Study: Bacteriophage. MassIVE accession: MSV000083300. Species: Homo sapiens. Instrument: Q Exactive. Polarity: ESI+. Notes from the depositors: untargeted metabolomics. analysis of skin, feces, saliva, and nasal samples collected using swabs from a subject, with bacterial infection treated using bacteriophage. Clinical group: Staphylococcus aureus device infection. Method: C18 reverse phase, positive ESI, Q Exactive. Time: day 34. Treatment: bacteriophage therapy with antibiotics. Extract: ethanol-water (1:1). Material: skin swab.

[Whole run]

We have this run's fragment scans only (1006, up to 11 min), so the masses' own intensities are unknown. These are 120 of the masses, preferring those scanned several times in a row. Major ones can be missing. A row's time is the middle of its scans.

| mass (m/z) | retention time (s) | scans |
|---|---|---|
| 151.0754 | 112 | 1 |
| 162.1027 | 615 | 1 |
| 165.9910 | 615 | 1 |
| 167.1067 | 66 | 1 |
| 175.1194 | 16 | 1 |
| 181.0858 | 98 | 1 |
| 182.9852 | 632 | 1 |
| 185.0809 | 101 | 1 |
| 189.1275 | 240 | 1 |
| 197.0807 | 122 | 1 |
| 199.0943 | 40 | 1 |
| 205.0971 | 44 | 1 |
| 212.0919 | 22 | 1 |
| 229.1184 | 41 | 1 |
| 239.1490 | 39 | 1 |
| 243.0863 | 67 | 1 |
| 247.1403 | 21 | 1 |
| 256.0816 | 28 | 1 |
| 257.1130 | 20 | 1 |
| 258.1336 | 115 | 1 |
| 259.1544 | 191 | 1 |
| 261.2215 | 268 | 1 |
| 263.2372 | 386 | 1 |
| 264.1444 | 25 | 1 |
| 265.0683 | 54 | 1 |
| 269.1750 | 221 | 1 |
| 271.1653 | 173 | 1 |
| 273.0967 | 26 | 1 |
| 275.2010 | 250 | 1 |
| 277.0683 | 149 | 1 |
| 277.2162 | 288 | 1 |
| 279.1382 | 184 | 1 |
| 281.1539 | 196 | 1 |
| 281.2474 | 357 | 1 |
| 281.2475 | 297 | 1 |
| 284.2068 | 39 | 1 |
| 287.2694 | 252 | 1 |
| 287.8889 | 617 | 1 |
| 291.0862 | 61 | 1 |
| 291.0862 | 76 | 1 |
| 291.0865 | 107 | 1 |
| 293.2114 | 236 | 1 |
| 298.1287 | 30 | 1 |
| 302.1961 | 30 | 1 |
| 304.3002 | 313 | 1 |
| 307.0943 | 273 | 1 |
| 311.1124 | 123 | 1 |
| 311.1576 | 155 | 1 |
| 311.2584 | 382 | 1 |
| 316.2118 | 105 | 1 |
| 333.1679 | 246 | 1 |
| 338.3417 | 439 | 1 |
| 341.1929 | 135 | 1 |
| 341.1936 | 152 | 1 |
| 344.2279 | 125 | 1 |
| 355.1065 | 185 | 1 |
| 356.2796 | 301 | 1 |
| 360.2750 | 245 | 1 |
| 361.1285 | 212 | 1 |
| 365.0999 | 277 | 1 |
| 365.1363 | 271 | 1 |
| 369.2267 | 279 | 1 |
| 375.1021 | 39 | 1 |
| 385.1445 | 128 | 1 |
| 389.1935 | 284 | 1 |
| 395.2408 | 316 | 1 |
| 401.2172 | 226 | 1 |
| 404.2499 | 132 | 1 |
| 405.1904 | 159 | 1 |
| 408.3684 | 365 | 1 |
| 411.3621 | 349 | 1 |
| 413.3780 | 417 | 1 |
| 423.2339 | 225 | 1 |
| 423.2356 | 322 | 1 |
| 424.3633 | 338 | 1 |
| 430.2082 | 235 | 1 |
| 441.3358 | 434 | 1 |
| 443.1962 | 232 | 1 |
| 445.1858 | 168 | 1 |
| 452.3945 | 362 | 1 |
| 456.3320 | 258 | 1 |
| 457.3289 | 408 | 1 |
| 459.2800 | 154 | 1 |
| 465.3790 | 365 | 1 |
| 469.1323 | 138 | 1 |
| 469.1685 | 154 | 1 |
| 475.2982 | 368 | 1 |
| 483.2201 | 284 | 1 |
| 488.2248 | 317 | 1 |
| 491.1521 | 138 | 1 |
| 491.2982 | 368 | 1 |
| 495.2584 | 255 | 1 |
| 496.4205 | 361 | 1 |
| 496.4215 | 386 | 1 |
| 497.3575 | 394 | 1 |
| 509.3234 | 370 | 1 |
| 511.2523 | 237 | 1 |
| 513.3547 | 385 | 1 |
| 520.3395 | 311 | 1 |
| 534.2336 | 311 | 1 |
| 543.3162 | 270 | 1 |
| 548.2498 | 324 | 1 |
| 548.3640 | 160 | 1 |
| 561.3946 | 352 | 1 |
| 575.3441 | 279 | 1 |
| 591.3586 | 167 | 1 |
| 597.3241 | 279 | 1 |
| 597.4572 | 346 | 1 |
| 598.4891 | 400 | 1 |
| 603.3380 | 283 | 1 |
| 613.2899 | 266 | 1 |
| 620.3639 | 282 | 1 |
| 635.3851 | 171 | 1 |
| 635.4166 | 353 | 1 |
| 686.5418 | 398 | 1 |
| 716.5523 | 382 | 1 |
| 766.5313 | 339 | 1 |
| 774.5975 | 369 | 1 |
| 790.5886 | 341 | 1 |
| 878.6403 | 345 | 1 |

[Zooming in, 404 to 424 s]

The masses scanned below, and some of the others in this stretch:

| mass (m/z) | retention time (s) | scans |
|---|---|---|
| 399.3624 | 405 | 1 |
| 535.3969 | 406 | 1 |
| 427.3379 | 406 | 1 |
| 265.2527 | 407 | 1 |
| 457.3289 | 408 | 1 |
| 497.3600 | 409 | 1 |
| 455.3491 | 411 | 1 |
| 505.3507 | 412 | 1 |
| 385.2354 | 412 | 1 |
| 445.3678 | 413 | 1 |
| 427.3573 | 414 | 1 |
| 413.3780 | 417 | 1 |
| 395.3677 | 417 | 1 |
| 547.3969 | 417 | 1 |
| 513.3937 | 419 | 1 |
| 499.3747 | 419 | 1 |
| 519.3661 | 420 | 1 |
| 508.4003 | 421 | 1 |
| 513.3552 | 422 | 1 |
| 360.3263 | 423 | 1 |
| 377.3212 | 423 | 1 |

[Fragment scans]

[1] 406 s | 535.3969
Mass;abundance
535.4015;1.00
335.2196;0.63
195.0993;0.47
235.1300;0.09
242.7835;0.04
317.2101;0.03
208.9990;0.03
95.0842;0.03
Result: Ranked ion formulas (unconfirmed): C30H56NaO6+, score 0.21. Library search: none.

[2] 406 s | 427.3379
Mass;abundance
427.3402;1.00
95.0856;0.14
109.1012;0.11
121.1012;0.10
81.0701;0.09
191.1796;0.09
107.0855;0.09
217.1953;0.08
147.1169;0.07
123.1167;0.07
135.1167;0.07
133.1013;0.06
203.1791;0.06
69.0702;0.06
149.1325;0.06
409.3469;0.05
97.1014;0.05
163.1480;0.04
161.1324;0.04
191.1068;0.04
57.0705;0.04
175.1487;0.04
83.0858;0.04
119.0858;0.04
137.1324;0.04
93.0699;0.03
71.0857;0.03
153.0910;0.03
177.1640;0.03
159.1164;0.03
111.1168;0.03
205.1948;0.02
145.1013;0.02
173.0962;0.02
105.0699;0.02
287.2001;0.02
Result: Fragments with one fitting formula: 163.1480 C12H19+, 161.1324 C12H17+, 149.1325 C11H17+, 147.1169 C11H15+, 145.1013 C11H13+, 137.1324 C10H17+, 135.1167 C10H15+, 133.1013 C10H13+, 123.1167 C9H15+, 121.1012 C9H13+, 119.0858 C9H11+, 111.1168 C8H15+, 109.1012 C8H13+, 107.0855 C8H11+, 105.0699 C8H9+, 97.1014 C7H13+, 95.0856 C7H11+, 93.0699 C7H9+, 83.0858 C6H11+, 81.0701 C6H9+, 71.0857 C5H11+, 69.0702 C5H9+. Formula: undetermined. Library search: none.

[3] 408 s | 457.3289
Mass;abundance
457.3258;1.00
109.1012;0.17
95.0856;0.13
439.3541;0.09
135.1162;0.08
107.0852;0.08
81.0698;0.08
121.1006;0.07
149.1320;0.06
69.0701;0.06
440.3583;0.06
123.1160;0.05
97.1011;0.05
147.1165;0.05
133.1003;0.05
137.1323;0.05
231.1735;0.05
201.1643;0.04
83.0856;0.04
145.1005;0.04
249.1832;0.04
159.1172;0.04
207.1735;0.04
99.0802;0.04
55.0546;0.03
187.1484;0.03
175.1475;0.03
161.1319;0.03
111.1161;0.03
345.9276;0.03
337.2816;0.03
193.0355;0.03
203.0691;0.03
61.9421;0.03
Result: Fragments with one fitting formula: 159.1172 C12H15+, 147.1165 C11H15+, 137.1323 C10H17+, 109.1012 C8H13+, 107.0852 C8H11+, 99.0802 C6H11O+, 97.1011 C7H13+, 95.0856 C7H11+, 83.0856 C6H11+, 81.0698 C6H9+, 69.0701 C5H9+, 55.0546 C4H7+. Formula: undetermined. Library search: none.

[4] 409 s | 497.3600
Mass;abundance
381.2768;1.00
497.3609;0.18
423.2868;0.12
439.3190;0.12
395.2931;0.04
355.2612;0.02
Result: Best ion formula, uncertain: C30H50NaO4+. Another ion of the same compound would help confirm this.
Peak formulas, by exact mass:
- m/z 497.3609 C30H50NaO4+ precursor
- m/z 439.3190 C27H44NaO3+ (loss of C3H6O)
- m/z 423.2868 C26H40NaO3+ (loss of C4H10O)
- m/z 395.2931 C25H40NaO2+
- m/z 381.2768 C24H38NaO2+

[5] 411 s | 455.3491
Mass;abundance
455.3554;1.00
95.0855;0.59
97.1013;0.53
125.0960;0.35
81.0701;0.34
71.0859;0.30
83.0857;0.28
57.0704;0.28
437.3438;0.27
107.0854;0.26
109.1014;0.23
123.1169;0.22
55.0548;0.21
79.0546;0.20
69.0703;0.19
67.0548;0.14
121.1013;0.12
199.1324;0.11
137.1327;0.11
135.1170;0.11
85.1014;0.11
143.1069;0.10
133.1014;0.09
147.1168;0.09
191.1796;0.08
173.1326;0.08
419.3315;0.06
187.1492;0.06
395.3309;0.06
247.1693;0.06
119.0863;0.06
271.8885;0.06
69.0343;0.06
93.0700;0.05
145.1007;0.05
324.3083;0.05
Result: Fragments with one fitting formula: 173.1326 C13H17+, 147.1168 C11H15+, 143.1069 C8H15O2+, 137.1327 C10H17+, 135.1170 C10H15+, 133.1014 C10H13+, 125.0960 C8H13O+, 123.1169 C9H15+, 121.1013 C9H13+, 109.1014 C8H13+, 107.0854 C8H11+, 97.1013 C7H13+, 95.0855 C7H11+, 93.0700 C7H9+, 85.1014 C6H13+, 83.0857 C6H11+, 81.0701 C6H9+, 79.0546 C6H7+, 71.0859 C5H11+, 69.0703 C5H9+, 67.0548 C5H7+, 57.0704 C4H9+. Ranked ion formulas (unconfirmed): C25H47N2O5+, score 0.19. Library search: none.

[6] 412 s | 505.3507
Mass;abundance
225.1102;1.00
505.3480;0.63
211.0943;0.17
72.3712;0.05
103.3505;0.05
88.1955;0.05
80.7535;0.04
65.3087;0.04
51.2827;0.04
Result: Best ion formula, uncertain: C28H50NaO6+. Another ion of the same compound would help confirm this.
Peak formulas, by exact mass:
- m/z 505.3480 C28H50NaO6+ precursor
- m/z 225.1102 C10H18NaO4+
- m/z 211.0943 C9H16NaO4+

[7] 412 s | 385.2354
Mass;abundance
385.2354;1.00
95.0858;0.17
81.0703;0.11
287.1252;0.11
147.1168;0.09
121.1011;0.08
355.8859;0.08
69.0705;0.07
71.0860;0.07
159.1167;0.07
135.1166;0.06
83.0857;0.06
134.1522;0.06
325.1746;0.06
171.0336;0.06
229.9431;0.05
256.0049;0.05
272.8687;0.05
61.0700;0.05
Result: Best ion formula, uncertain: C22H34NaO4+.
Peak formulas, by exact mass:
- m/z 385.2354 C22H34NaO4+ precursor
- m/z 287.1252 C15H20NaO4+ (loss of C7H14)
- m/z 159.1167 C12H15+
- m/z 147.1168 C11H15+
- m/z 135.1166 C10H15+
- m/z 121.1011 C9H13+
- m/z 95.0858 C7H11+
- m/z 83.0857 C6H11+
- m/z 81.0703 C6H9+
- m/z 71.0860 C5H11+
- m/z 69.0705 C5H9+

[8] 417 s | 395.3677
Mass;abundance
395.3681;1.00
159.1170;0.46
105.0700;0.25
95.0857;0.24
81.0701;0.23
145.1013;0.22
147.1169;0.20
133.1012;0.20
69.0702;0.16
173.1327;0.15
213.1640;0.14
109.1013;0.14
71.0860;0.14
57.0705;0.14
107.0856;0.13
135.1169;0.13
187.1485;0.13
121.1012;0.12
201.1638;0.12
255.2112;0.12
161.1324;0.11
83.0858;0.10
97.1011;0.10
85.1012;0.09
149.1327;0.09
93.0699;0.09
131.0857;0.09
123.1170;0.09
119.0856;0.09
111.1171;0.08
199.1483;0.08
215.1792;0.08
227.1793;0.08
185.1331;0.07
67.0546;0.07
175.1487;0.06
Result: Ion C29H47+, likely [M+H-2H2O]+ of C29H50O2; structure open.
Peak formulas, by exact mass:
- m/z 395.3681 C29H47+ precursor
- m/z 255.2112 C19H27+
- m/z 227.1793 C17H23+
- m/z 215.1792 C16H23+
- m/z 213.1640 C16H21+
- m/z 201.1638 C15H21+
- m/z 199.1483 C15H19+
- m/z 187.1485 C14H19+
- m/z 185.1331 C14H17+
- m/z 175.1487 C13H19+
- m/z 173.1327 C13H17+
- m/z 161.1324 C12H17+
- m/z 159.1170 C12H15+
- m/z 149.1327 C11H17+
- m/z 147.1169 C11H15+
- m/z 145.1013 C11H13+
- m/z 135.1169 C10H15+
- m/z 133.1012 C10H13+
- m/z 131.0857 C10H11+
- m/z 123.1170 C9H15+
- m/z 121.1012 C9H13+
- m/z 119.0856 C9H11+
- m/z 111.1171 C8H15+
- m/z 109.1013 C8H13+
- m/z 107.0856 C8H11+
- m/z 105.0700 C8H9+
- m/z 97.1011 C7H13+
- m/z 95.0857 C7H11+
- m/z 93.0699 C7H9+
- m/z 85.1012 C6H13+
- m/z 83.0858 C6H11+
- m/z 81.0701 C6H9+
- m/z 71.0860 C5H11+
- m/z 69.0702 C5H9+
- m/z 67.0546 C5H7+
- m/z 57.0705 C4H9+

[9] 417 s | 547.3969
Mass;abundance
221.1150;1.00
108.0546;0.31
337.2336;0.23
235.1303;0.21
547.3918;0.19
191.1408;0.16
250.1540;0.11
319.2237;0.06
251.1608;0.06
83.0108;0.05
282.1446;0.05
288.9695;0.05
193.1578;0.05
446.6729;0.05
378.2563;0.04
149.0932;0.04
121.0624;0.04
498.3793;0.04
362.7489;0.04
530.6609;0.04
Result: Best ion formula, uncertain: C31H56NaO6+. Another ion of the same compound would help confirm this.
Peak formulas, by exact mass:
- m/z 547.3918 C31H56NaO6+ precursor
- m/z 319.2237 C18H32NaO3+
- m/z 235.1303 C12H20NaO3+
- m/z 221.1150 C11H18NaO3+
- m/z 191.1408 C11H20NaO+
- m/z 149.0932 C8H14NaO+
- m/z 83.0108 C2H4NaO2+

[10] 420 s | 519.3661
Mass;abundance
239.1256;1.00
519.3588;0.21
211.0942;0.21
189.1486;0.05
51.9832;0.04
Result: Best ion formula, uncertain: C29H52NaO6+.
Peak formulas, by exact mass:
- m/z 239.1256 C11H20NaO4+
- m/z 211.0942 C9H16NaO4+
- m/z 189.1486 C10H21O3+

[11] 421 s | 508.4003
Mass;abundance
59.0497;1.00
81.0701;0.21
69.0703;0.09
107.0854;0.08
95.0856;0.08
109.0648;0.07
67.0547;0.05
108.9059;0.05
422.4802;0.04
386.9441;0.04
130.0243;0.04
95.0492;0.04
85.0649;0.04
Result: Best ion formula, uncertain: C30H54NO5+. Another ion of the same compound would help confirm this.
Peak formulas, by exact mass:
- m/z 109.0648 C7H9O+
- m/z 107.0854 C8H11+
- m/z 95.0856 C7H11+
- m/z 95.0492 C6H7O+
- m/z 81.0701 C6H9+
- m/z 69.0703 C5H9+
- m/z 67.0547 C5H7+
- m/z 59.0497 C3H7O+

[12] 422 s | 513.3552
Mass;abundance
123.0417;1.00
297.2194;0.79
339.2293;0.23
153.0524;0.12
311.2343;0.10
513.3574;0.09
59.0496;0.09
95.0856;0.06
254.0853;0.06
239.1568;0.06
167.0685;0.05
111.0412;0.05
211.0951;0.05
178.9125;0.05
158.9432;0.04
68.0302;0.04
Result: Best ion formula, uncertain: C30H50NaO5+.
Peak formulas, by exact mass:
- m/z 513.3574 C30H50NaO5+ precursor
- m/z 339.2293 C21H32NaO2+
- m/z 311.2343 C20H32NaO+
- m/z 297.2194 C19H30NaO+
- m/z 211.0951 C9H16NaO4+
- m/z 167.0685 C7H12NaO3+
- m/z 153.0524 C6H10NaO3+
- m/z 123.0417 C5H8NaO2+
- m/z 111.0412 C4H8NaO2+
- m/z 95.0856 C7H11+
- m/z 59.0496 C3H7O+

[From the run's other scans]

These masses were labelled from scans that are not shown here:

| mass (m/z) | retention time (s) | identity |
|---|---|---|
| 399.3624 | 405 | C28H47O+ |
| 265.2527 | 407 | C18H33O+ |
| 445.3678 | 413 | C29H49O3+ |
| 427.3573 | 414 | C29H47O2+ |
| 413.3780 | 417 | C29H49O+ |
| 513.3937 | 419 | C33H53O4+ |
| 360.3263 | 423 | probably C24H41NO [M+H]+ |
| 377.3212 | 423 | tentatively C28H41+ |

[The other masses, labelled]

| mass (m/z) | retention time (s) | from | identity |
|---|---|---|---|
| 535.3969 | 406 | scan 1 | unknown |
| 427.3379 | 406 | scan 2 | unknown |
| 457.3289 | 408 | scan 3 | unknown |
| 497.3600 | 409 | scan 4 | tentatively C30H50NaO4+ |
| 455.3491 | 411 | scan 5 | unknown |
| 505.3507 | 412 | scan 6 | tentatively C28H50NaO6+ |
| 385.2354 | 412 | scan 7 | tentatively C22H34NaO4+ |
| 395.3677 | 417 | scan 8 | probably C29H50O2 [M+H-2H2O]+ |
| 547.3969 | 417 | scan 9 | tentatively C31H56NaO6+ |
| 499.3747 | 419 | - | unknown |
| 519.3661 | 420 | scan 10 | tentatively C29H52NaO6+ |
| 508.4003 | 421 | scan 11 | tentatively C30H54NO5+ |
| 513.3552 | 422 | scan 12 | tentatively C30H50NaO5+ |